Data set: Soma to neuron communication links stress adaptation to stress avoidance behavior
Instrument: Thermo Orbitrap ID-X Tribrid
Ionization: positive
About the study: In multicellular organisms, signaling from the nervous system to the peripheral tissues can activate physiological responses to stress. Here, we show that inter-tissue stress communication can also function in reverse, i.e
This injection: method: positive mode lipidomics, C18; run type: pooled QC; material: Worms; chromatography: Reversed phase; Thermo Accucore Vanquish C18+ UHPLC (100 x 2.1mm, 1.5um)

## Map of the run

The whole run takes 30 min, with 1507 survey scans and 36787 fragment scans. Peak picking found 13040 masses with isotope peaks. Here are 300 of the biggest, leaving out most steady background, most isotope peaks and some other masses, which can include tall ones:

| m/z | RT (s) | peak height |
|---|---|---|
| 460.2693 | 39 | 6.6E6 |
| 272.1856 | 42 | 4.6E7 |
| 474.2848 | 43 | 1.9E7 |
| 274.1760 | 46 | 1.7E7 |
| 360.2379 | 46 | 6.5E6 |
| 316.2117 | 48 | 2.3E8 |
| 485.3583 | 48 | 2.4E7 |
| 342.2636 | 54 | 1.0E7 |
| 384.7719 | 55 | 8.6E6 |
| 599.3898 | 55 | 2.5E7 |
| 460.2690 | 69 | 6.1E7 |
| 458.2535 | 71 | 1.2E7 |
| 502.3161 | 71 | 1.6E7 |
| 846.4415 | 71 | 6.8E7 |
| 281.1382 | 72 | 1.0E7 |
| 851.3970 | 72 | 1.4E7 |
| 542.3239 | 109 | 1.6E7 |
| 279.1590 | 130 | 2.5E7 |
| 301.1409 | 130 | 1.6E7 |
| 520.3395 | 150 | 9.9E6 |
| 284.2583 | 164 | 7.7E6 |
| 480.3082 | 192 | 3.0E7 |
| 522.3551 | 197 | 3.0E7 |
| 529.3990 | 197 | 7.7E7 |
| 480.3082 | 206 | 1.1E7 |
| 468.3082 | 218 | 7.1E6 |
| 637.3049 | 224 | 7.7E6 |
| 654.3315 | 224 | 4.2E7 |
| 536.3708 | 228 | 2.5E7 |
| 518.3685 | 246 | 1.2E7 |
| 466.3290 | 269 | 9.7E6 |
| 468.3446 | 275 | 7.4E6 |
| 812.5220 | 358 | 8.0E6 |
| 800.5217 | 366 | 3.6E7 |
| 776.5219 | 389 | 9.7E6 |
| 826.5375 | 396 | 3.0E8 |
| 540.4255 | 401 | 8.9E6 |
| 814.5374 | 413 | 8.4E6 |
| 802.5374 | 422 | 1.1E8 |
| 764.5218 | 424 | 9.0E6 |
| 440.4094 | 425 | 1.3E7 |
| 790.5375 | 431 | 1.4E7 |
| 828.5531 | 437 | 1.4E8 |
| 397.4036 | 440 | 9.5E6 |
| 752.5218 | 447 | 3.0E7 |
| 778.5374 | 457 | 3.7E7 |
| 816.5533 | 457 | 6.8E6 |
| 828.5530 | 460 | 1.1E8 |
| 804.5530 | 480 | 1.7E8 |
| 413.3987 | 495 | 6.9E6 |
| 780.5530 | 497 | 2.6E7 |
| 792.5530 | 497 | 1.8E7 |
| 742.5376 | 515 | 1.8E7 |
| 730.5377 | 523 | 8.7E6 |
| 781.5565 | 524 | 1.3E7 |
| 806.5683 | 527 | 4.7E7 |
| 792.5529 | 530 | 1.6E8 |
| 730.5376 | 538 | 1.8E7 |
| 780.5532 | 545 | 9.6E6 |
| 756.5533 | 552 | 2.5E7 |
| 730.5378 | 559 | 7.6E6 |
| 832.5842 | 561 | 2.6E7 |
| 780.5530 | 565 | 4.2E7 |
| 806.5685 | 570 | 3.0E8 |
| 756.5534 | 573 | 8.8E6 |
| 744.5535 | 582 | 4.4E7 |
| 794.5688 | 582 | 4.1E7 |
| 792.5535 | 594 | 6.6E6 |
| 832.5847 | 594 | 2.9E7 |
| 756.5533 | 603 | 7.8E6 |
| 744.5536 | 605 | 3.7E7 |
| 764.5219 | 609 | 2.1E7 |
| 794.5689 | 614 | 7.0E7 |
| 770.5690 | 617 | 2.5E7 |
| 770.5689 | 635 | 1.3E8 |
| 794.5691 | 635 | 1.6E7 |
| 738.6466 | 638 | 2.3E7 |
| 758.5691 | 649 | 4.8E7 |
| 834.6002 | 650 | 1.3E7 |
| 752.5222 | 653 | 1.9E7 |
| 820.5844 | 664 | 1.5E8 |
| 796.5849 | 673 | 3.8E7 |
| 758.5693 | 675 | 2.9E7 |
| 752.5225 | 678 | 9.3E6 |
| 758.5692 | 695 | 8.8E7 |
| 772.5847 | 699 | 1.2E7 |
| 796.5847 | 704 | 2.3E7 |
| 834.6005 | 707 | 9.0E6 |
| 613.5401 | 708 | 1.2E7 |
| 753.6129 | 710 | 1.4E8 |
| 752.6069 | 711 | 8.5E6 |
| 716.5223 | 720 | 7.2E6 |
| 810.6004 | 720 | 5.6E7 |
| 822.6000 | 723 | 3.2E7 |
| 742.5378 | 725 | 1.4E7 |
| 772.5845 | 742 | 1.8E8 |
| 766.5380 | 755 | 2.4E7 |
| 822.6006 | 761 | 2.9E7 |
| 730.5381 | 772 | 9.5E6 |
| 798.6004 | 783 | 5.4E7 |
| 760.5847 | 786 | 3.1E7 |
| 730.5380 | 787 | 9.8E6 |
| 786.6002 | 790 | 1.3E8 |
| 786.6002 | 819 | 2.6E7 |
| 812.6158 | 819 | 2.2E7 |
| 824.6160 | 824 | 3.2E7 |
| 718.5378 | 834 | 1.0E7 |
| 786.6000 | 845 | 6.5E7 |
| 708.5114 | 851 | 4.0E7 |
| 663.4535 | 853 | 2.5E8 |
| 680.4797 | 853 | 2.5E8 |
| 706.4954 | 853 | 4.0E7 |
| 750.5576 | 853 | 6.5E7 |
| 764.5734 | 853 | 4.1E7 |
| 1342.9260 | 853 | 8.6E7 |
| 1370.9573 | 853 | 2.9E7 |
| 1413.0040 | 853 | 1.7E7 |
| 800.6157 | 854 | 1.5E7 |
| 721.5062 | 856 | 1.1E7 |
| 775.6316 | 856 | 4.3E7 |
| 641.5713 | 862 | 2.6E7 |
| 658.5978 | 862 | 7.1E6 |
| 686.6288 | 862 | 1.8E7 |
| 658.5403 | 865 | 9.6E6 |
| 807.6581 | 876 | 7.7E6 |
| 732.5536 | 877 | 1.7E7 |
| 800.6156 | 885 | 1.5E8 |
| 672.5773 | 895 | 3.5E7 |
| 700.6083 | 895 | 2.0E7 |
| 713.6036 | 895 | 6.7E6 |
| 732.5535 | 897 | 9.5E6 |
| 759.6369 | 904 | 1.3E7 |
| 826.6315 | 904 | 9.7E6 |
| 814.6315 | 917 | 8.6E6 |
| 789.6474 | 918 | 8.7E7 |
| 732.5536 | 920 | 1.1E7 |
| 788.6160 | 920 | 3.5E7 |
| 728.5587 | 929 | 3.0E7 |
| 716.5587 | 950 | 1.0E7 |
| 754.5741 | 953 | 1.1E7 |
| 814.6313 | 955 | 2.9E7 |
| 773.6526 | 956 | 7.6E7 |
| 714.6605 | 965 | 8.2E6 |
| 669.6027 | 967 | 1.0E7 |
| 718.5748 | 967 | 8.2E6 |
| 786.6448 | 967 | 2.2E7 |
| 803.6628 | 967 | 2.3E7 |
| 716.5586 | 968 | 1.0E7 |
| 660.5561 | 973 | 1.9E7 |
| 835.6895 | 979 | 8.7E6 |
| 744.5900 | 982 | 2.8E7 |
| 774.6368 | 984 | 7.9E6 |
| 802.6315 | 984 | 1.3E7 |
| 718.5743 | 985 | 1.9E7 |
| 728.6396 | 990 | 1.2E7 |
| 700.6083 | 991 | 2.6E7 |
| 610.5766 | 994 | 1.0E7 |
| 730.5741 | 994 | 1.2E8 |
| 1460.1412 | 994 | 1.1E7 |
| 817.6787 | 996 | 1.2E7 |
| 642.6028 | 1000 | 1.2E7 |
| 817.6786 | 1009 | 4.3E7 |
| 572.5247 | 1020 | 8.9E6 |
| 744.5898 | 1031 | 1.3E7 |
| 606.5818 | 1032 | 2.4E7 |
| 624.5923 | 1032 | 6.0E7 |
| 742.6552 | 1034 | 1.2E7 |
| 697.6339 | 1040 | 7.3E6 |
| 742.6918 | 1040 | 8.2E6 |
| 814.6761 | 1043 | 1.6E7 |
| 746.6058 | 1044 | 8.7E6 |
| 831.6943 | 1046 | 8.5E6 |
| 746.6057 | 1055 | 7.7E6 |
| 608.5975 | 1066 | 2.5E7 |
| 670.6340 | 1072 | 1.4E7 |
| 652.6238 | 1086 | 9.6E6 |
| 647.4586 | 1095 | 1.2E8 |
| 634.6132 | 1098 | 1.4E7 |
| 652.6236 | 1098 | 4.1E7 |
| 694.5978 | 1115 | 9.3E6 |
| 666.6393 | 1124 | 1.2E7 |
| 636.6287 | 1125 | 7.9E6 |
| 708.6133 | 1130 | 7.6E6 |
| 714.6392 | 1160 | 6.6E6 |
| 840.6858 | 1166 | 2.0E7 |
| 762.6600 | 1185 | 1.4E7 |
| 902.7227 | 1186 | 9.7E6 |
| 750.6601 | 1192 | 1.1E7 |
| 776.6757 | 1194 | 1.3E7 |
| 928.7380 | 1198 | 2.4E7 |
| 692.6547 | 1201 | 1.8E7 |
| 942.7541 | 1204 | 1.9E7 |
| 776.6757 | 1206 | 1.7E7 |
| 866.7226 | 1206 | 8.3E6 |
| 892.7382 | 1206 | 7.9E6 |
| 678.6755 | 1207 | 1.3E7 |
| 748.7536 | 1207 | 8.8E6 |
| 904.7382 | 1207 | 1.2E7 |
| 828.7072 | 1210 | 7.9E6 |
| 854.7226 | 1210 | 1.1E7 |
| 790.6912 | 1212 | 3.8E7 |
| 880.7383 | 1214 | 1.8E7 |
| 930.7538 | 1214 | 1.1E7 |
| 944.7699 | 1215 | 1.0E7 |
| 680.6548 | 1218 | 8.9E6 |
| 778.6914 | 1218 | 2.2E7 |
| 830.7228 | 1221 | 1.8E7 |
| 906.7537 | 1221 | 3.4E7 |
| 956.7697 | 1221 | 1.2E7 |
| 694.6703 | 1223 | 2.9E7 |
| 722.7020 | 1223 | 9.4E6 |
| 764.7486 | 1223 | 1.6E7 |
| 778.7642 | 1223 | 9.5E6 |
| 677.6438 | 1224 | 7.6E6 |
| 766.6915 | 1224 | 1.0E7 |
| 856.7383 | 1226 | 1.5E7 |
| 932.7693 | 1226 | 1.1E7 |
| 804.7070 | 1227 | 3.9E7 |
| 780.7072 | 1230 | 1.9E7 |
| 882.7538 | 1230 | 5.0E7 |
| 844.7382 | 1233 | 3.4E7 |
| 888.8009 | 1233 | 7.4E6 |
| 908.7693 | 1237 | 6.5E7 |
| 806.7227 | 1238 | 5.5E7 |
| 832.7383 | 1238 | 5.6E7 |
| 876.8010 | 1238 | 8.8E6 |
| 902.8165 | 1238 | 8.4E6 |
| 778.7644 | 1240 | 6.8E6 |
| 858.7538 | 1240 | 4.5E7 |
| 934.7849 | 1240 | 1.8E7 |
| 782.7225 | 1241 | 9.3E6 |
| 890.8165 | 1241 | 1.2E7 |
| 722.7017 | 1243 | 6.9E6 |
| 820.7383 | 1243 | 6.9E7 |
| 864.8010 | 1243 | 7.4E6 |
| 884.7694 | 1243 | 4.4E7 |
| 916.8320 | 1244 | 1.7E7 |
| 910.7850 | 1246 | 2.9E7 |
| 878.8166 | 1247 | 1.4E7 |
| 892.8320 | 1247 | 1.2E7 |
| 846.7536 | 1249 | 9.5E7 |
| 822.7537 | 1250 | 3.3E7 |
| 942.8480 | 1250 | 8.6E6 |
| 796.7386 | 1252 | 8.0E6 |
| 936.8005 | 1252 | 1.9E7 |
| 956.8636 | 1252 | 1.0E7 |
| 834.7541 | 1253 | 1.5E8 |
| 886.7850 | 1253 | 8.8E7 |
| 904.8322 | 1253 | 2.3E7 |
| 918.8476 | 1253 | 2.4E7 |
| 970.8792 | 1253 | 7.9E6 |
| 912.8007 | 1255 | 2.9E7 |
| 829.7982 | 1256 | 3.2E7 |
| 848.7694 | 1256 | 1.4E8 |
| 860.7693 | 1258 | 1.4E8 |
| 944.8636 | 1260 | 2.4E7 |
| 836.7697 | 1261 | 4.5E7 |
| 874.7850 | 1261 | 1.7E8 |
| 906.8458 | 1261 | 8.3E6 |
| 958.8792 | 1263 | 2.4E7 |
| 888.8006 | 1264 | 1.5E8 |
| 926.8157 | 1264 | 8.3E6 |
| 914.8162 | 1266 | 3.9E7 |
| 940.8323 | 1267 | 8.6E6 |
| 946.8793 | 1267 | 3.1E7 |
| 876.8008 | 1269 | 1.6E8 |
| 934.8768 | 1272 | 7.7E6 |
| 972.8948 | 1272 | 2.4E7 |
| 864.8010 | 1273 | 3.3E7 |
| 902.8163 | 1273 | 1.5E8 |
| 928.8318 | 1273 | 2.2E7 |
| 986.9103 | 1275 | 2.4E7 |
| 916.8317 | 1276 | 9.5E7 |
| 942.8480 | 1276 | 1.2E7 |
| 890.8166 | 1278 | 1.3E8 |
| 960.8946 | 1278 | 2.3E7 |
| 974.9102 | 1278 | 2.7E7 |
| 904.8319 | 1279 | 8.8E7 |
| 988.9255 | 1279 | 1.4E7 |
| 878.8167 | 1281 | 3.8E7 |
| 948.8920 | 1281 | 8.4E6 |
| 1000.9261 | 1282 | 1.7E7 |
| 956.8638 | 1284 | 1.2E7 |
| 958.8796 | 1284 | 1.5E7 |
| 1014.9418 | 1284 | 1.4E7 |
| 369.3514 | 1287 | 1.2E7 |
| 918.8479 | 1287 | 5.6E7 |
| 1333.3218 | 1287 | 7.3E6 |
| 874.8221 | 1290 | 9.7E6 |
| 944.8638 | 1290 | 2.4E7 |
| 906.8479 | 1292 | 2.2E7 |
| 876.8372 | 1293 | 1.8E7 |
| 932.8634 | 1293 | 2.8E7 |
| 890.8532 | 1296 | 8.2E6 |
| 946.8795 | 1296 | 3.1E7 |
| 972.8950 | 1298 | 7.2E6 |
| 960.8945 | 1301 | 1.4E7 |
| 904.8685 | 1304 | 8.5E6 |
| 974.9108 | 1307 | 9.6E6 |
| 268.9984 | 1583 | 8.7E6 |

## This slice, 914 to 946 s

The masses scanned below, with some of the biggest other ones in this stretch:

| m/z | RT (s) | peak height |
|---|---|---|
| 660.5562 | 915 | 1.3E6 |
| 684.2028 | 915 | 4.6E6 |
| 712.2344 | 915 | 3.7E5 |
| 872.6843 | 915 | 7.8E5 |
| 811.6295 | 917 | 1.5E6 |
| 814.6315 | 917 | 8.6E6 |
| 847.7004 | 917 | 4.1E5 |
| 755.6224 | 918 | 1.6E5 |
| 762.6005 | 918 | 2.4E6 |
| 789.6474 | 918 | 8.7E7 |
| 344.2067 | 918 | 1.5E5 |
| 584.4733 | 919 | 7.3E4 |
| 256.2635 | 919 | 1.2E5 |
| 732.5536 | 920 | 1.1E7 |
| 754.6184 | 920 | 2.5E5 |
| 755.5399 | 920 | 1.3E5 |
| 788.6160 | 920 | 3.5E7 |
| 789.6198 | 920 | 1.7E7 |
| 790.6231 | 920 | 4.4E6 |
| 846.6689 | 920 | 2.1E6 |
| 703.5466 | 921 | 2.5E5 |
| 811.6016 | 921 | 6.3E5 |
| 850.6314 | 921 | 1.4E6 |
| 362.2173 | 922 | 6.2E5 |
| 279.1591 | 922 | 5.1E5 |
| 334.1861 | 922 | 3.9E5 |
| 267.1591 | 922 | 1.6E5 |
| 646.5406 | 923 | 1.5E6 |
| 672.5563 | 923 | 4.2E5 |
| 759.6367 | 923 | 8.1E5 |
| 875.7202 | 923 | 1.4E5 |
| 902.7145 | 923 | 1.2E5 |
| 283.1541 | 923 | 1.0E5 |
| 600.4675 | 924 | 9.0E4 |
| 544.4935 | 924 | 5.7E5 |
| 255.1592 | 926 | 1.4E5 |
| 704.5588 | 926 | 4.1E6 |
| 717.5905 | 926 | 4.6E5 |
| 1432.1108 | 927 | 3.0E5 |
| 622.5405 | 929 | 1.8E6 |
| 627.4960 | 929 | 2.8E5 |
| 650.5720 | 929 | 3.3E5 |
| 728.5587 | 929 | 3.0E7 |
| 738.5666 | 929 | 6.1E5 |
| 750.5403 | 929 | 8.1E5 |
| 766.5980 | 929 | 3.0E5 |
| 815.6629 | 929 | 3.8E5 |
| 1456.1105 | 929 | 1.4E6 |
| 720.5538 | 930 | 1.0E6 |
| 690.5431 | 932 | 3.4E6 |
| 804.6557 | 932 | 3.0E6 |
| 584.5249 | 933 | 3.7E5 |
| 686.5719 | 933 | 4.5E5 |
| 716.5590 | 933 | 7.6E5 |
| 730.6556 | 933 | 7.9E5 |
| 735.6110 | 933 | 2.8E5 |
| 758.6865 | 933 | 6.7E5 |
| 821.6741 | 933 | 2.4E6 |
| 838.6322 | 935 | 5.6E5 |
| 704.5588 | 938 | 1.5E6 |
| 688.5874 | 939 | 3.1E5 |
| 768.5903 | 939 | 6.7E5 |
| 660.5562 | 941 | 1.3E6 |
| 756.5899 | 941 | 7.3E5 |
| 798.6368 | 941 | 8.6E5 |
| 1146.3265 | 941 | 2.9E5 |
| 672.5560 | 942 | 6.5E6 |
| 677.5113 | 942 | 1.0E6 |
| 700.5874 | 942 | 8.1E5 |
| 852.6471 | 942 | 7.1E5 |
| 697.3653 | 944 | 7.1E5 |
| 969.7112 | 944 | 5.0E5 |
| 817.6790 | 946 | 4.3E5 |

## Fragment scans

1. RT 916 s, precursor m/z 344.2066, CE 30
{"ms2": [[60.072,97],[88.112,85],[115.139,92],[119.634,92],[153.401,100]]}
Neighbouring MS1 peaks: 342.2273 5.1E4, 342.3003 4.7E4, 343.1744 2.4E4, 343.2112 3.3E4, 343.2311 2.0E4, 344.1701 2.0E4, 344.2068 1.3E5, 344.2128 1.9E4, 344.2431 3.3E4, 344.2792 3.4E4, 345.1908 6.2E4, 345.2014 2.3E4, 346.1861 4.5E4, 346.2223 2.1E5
Ion formula probably C17H30NO6+. Another ion of the same compound would help confirm this. Some main peaks are unassigned, so the spectrum may be mixed.

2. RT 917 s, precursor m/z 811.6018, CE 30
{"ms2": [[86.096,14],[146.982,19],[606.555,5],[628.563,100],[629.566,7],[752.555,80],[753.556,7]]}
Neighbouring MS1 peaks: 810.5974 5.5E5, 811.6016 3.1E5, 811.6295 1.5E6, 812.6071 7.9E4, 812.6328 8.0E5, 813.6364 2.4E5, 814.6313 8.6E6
Ion formula C44H86NNaO8P+; adduct and structure open. The selected precursor is its M+1 isotope peak. The spectrum may be mixed.

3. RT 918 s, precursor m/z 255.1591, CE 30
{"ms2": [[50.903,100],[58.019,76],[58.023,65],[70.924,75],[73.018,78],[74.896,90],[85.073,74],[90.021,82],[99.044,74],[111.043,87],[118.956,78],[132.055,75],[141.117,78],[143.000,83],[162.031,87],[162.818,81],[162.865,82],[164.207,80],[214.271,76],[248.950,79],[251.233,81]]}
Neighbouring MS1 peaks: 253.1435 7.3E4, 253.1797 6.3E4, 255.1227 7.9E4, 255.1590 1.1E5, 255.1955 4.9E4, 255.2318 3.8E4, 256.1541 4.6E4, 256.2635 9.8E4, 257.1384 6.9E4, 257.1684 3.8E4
Ion formula probably C14H23O4+. A better scan would help confirm this. Some main peaks are unassigned, so the spectrum may be mixed. The spectrum may be mixed.

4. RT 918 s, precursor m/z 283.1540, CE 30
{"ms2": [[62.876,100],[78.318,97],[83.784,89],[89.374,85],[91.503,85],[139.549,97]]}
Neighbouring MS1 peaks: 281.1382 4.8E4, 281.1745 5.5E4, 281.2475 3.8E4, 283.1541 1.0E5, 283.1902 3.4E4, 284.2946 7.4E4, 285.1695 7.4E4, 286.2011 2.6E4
Ion formula probably C15H23O5+. Another ion of the same compound would help confirm this. Some main peaks are unassigned, so the spectrum may be mixed.

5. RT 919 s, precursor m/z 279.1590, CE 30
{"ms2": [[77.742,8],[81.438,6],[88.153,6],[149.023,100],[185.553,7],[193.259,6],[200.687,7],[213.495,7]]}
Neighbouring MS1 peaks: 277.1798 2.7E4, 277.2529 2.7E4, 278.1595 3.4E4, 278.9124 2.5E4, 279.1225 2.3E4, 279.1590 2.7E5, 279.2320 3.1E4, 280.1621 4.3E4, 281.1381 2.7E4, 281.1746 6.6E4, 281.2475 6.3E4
Ion formula C16H23O4+; adduct and structure open. A better scan would help confirm this.
Peak formulas, by exact mass: 149.023: C8H5O3+ (loss of C8H18O)
Structure candidates for C16H22O4 [M+H]+, most likely first: 0.23 Dibutyl phthalate, CCCCOC(=O)c1ccccc1C(=O)OCCCC | 0.04 Octyl hydrogen phthalate, CCCCCCCCOC(=O)c1ccccc1C(=O)O | 0.04 Diisobutyl phthalate, CC(C)COC(=O)c1ccccc1C(=O)OCC(C)C | 0.69 not listed

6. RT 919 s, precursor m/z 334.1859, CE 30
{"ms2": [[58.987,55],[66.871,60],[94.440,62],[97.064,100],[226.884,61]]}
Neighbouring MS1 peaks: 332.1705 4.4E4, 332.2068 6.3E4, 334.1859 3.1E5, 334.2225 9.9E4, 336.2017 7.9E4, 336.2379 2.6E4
Ion formula C15H28NO7+; adduct and structure open. A better scan would help confirm this. Some main peaks are unassigned, so the spectrum may be mixed.

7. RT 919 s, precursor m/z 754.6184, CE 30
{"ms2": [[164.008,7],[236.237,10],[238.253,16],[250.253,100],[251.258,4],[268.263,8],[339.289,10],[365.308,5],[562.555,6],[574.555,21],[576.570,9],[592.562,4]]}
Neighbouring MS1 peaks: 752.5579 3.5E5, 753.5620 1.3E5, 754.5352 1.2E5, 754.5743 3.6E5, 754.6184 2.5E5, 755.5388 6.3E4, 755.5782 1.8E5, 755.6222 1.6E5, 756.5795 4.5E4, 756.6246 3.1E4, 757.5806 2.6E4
Tentatively the lipid HexCer 38:2;O2 (C44H83NO8, [M+H]+). The spectrum may be mixed.
Peak formulas, by exact mass: 576.570: C38H74NO2+ (loss of C6H10O6) | 574.555: C38H72NO2+ (loss of C6H12O6) | 562.555: C37H72NO2+ (loss of C7H12O6) | 339.289: C21H39O3+ | 268.263: C17H34NO+ | 250.253: C17H32N+ | 238.253: C16H32N+ | 236.237: C16H30N+

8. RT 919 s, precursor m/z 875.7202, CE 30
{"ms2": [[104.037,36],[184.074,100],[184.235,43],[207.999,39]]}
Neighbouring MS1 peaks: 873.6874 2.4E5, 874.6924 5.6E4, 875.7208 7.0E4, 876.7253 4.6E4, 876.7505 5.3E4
Tentatively the lipid PC 41:1 (C49H96NO8P, [M+NH4]+). A better scan would help confirm this.
Peak formulas, by exact mass: 184.074: C5H15NO4P+ | 104.037: C6H4N2+•

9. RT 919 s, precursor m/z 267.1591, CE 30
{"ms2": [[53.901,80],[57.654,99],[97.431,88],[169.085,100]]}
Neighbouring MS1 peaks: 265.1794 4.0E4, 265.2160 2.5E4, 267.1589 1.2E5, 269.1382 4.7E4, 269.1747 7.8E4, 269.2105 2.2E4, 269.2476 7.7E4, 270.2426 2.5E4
Ion formula C15H23O4+; adduct and structure open. A better scan would help confirm this. Some main peaks are unassigned, so the spectrum may be mixed.

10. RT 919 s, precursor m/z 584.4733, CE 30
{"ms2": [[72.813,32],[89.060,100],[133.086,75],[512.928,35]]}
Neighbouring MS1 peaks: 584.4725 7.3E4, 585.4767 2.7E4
C30H66NO9+; most likely C30H62O9 as [M+NH4]+. No structure assigned.
Peak formulas, by exact mass: 133.086: C6H13O3+ | 89.060: C4H9O2+
Structure candidates for C30H62O9 [M+NH4]+, most likely first: 0.34 CCCCCCCCCCCCCCOCCOCCOCCOCCOCCOCCOCCOCCO | 0.06 CCCCCCCCOCCOCCOCCOCCOCCOCCOCCOCCOCCCCCC | 0.05 CCCCCCCOCCOCCOCCOCCOCCOCCOCCOCCOCCCCCCC | 0.55 not listed

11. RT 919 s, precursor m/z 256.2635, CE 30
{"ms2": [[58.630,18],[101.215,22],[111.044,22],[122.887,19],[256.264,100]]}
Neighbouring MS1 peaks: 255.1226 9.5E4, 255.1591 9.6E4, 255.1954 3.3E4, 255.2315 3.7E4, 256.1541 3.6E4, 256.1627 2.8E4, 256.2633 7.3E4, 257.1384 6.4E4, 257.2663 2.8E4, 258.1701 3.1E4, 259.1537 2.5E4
Ion formula probably C16H34NO+. Possibly formed in the source.

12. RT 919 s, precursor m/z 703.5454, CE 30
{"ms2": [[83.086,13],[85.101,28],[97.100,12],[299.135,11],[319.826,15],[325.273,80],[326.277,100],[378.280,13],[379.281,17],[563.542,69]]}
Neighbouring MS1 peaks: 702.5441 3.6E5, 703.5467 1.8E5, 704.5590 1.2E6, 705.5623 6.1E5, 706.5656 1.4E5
Ion formula probably C39H77NO7P+. The selected precursor is its M+1 isotope peak.

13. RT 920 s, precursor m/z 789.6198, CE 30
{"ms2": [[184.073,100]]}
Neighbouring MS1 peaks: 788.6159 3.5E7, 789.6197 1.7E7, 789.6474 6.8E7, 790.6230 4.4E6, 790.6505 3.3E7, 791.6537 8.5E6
Lipid PC 36:1 (C44H86NO8P, [M+H]+); chains and positions are not fixed. The selected precursor is its M+1 isotope peak. The spectrum may be mixed.

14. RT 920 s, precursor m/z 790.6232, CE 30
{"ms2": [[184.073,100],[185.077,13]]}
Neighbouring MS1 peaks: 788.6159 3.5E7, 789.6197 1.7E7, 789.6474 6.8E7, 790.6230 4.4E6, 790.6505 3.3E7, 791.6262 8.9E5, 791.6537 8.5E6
Likely the lipid PC 36:1 (C44H86NO8P, [M+H]+). The selected precursor is its M+2 isotope peak. The spectrum may be mixed.

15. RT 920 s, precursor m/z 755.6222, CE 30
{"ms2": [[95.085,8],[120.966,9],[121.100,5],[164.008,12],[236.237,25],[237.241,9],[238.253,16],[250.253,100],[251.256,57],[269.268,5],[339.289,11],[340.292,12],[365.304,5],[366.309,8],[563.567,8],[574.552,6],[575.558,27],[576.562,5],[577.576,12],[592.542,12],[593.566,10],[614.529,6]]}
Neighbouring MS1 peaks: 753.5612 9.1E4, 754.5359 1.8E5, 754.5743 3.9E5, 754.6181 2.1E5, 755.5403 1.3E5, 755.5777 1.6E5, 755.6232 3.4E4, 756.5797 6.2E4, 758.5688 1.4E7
Likely the lipid HexCer 38:2;O2 (C44H83NO8, [M+H]+). The selected precursor is its M+1 isotope peak. The spectrum may be mixed.

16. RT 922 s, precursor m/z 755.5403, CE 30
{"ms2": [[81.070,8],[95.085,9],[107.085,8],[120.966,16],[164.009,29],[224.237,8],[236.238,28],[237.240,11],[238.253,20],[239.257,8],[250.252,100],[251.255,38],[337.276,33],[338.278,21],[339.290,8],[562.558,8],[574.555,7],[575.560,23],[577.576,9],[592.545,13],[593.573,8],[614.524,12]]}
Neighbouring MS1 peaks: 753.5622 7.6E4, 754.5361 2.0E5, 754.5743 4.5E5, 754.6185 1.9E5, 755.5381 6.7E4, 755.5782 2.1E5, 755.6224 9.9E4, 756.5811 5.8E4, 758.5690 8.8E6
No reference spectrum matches. Formula: undetermined. Fragments with one fitting formula: 107.085 C8H11+, 95.085 C7H11+, 81.070 C6H9+. The spectrum may be mixed.

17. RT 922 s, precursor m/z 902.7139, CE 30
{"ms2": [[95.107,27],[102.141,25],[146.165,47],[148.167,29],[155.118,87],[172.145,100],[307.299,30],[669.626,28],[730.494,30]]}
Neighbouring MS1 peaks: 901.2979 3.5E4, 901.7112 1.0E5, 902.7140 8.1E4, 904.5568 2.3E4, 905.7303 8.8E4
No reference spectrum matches. Formula: undetermined. Fragments with one fitting formula: 155.118 C8H15N2O+, 146.165 C7H20N3+.

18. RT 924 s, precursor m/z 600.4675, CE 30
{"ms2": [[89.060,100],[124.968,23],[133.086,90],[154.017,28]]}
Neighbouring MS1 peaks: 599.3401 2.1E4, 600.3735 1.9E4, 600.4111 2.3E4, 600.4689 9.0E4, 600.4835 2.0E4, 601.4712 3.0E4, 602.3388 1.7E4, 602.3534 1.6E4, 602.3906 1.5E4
Tentatively Polidocanol, CCCCCCCCCCCCOCCOCCOCCOCCOCCOCCOCCOCCOCCO or a related isomer (C30H62O10, [M+NH4]+).
Peak formulas, by exact mass: 133.086: C6H13O3+ | 89.060: C4H9O2+
Structure candidates for C30H62O10 [M+NH4]+, most likely first: 0.32 Polidocanol, CCCCCCCCCCCCOCCOCCOCCOCCOCCOCCOCCOCCOCCO | 0.06 CCCCCCOCCOCCOCCOCCOCCOCCOCCOCCOCCOCCCCCC | 0.05 CCCCCCCOCCOCCOCCOCCOCCOCCOCCOCCOCCOCCCCC | 0.57 not listed

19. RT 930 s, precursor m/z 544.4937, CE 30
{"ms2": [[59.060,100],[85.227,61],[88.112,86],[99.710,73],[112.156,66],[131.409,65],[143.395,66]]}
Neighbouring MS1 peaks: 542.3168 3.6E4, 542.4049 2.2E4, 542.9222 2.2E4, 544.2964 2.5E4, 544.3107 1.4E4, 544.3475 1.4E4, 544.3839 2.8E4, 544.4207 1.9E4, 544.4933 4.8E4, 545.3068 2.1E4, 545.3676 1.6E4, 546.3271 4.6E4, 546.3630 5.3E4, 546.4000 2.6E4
Ion formula C32H66NO5+; adduct and structure open. A better scan would help confirm this. Some main peaks are unassigned, so the spectrum may be mixed. The spectrum may be mixed.

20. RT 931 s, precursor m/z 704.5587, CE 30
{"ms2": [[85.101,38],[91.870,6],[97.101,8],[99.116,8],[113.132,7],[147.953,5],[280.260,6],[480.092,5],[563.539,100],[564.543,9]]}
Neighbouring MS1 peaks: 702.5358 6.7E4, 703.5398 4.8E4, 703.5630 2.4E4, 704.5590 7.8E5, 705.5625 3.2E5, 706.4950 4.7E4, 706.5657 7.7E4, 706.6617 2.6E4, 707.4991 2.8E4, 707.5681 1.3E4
Ion formula C39H79NO7P+; adduct and structure open.
Peak formulas, by exact mass: 563.539: C37H71O3+ (loss of C2H8NO4P) | 113.132: C8H17+ | 99.116: C7H15+ | 97.101: C7H13+ | 85.101: C6H13+

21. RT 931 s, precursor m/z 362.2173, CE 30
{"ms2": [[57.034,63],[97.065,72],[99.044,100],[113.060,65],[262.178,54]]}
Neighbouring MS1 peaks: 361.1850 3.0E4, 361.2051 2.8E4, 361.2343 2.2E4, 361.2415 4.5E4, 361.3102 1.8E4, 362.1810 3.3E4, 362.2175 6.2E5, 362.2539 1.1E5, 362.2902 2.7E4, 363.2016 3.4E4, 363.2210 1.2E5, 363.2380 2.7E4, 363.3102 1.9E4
Ion formula probably C17H32NO7+.
Peak formulas, by exact mass: 113.060: C6H9O2+ | 99.044: C5H7O2+ | 97.065: C6H9O+ | 57.034: C3H5O+

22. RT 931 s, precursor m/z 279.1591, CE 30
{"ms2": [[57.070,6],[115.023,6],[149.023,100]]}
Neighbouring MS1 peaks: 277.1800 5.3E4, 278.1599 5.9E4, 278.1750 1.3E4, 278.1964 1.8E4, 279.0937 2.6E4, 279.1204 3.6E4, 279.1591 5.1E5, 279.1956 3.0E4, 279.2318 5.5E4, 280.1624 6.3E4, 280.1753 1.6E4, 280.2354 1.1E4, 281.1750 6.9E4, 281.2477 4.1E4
Ion formula C16H23O4+; adduct and structure open. Class: Benzene and substituted derivatives.
Peak formulas, by exact mass: 149.023: C8H5O3+ (loss of C8H18O) | 57.070: C4H9+
Structure candidates for C16H22O4 [M+H]+, most likely first: 0.32 Dibutyl phthalate, CCCCOC(=O)c1ccccc1C(=O)OCCCC | 0.10 Diisobutyl phthalate, CC(C)COC(=O)c1ccccc1C(=O)OCC(C)C | 0.07 Octyl hydrogen phthalate, CCCCCCCCOC(=O)c1ccccc1C(=O)O | 0.04 MEHP, CCCCC(CC)COC(=O)c1ccccc1C(=O)O | 0.47 not listed

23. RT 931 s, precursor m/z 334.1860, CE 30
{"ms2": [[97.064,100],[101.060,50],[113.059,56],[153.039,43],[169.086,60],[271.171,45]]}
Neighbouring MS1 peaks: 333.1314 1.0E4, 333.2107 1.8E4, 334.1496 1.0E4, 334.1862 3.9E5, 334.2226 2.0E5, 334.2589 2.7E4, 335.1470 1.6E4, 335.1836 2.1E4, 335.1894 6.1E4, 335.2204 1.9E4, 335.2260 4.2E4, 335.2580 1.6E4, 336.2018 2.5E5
Ion formula probably C15H28NO7+.
Peak formulas, by exact mass: 169.086: C9H13O3+ (loss of C6H15NO4) | 153.039: C4H9O6+ (loss of C11H19NO) | 113.059: C6H9O2+ | 101.060: C5H9O2+ | 97.064: C6H9O+

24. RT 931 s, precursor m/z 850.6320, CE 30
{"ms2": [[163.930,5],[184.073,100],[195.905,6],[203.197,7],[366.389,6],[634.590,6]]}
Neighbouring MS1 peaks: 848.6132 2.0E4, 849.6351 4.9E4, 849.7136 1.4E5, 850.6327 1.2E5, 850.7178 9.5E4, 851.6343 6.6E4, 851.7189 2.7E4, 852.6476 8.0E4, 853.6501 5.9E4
Ion formula C49H89NO8P+; adduct and structure open.
Peak formulas, by exact mass: 184.073: C5H15NO4P+

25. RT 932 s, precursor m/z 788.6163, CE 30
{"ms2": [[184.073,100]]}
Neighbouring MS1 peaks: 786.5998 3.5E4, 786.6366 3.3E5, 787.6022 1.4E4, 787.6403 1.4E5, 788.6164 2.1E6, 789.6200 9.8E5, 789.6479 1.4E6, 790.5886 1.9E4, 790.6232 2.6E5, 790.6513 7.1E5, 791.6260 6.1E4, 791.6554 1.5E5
C44H87NO8P+; most likely C44H86NO8P as [M+H]+. No structure assigned. Class: Glycerophospholipids.
Peak formulas, by exact mass: 184.073: C5H15NO4P+

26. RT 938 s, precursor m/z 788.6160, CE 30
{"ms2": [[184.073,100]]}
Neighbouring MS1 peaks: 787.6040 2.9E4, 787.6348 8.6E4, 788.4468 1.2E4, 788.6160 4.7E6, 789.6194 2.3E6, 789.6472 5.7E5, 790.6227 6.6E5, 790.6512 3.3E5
C44H87NO8P+; most likely C44H86NO8P as [M+H]+. No structure assigned.
Peak formulas, by exact mass: 184.073: C5H15NO4P+

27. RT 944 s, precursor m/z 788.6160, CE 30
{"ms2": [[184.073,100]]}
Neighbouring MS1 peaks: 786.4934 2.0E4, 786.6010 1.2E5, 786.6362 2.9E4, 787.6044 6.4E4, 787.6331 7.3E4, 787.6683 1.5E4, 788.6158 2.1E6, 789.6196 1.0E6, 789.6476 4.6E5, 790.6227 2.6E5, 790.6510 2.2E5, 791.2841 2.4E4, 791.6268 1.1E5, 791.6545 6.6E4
C44H87NO8P+; most likely C44H86NO8P as [M+H]+. No structure assigned. Class: Glycerophospholipids.
Peak formulas, by exact mass: 184.073: C5H15NO4P+

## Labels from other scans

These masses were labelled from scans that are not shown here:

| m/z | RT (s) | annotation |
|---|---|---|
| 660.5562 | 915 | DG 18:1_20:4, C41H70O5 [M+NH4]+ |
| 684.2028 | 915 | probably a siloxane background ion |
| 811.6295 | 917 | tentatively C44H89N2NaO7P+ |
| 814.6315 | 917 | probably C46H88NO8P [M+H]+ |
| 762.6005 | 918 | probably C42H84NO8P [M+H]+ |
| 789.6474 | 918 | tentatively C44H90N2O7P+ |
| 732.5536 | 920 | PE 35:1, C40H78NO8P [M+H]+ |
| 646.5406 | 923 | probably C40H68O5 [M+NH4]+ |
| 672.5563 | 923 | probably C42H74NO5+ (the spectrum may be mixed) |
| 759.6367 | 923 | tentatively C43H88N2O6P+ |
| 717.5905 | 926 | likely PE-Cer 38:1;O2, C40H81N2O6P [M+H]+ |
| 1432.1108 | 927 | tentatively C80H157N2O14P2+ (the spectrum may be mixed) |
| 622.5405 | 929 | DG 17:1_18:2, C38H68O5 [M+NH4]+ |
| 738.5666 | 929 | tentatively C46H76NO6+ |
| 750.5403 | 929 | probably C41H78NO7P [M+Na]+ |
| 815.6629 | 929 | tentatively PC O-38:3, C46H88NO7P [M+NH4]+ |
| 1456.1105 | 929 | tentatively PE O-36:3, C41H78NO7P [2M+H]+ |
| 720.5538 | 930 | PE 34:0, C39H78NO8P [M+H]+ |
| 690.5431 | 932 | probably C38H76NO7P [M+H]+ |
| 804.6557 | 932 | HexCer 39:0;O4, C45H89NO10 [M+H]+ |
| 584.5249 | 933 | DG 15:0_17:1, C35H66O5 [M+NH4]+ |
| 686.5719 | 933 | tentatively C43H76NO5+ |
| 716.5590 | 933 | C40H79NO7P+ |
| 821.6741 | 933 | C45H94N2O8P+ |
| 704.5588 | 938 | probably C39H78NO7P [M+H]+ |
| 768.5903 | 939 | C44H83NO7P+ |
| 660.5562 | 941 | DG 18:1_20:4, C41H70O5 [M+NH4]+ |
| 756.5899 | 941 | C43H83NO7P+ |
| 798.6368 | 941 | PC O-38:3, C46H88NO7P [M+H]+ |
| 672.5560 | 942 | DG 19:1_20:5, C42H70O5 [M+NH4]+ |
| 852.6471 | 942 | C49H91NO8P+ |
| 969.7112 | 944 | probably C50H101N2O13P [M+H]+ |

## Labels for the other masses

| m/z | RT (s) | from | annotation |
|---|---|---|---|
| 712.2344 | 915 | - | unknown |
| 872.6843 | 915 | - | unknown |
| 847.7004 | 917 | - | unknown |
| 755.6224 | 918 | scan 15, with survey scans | probably an isotope peak of 754.6184 |
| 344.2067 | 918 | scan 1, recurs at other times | tentatively C17H30NO6+ (the spectrum may be mixed) (perhaps background, or a peak's tail) |
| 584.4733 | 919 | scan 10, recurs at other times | probably C30H62O9 [M+NH4]+ (perhaps background, or a peak's tail) |
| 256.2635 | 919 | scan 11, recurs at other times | tentatively C16H34NO+ (perhaps background, or a peak's tail) |
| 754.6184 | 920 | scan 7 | tentatively HexCer 38:2;O2, C44H83NO8 [M+H]+ (the spectrum may be mixed) |
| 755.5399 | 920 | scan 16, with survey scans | probably an isotope peak of 754.5360 |
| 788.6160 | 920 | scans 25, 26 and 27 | probably C44H86NO8P [M+H]+ |
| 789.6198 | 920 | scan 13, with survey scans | probably an isotope peak of 788.6160 |
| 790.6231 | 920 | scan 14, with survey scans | probably an isotope peak of 788.6160 |
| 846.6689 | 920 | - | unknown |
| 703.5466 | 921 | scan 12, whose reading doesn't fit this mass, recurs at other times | unknown (perhaps background, or a peak's tail) |
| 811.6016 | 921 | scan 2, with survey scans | probably an isotope peak of 810.5978 |
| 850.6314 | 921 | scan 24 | C49H89NO8P+ |
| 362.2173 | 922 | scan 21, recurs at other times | tentatively C17H32NO7+ (perhaps background, or a peak's tail) |
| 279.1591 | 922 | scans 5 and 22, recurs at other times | probably C16H23O4+ (perhaps background, or a peak's tail) |
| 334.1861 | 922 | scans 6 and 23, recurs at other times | probably C15H28NO7+ (the spectrum may be mixed) (perhaps background, or a peak's tail) |
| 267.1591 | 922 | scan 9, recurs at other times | probably C15H23O4+ (the spectrum may be mixed) (perhaps background, or a peak's tail) |
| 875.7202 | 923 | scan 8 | tentatively PC 41:1, C49H96NO8P [M+NH4]+ |
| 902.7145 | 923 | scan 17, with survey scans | probably an isotope peak of 901.7112 |
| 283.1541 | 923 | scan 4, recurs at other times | tentatively C15H23O5+ (the spectrum may be mixed) (perhaps background, or a peak's tail) |
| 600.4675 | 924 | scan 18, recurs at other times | tentatively Polidocanol or an isomer, C30H62O10 [M+NH4]+, usually a lab contaminant (perhaps background, or a peak's tail) |
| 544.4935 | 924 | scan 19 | probably C32H66NO5+ (the spectrum may be mixed) |
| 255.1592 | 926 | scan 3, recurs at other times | tentatively C14H23O4+ (the spectrum may be mixed) (perhaps background, or a peak's tail) |
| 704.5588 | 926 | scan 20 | C39H79NO7P+ |
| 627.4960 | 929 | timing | probably [M+Na]+ of the molecule that gives 622.5405 (DG 17:1_18:2) |
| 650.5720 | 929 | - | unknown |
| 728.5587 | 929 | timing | probably [M+H]+ of the molecule that gives 1456.1105 (tentatively PE O-36:3) |
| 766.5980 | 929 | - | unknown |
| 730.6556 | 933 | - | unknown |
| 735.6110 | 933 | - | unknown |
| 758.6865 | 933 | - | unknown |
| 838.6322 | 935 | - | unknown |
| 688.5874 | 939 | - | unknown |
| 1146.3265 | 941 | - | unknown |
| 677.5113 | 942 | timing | probably [M+Na]+ of the molecule that gives 672.5560 (DG 19:1_20:5) |
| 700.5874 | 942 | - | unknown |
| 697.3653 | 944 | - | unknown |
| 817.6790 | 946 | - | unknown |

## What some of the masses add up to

- At 929 s, 2 masses probably come from one molecule, DG 17:1_18:2 (C38H68O5): 622.5405 [M+NH4]+ and 627.4960 [M+Na]+.
- At 929 s, 2 masses probably come from one molecule, tentatively PE O-36:3 (C41H78NO7P): 1456.1105 [2M+H]+ and 728.5587 [M+H]+.
- At 942 s, 2 masses probably come from one molecule, DG 19:1_20:5 (C42H70O5): 672.5560 [M+NH4]+ and 677.5113 [M+Na]+.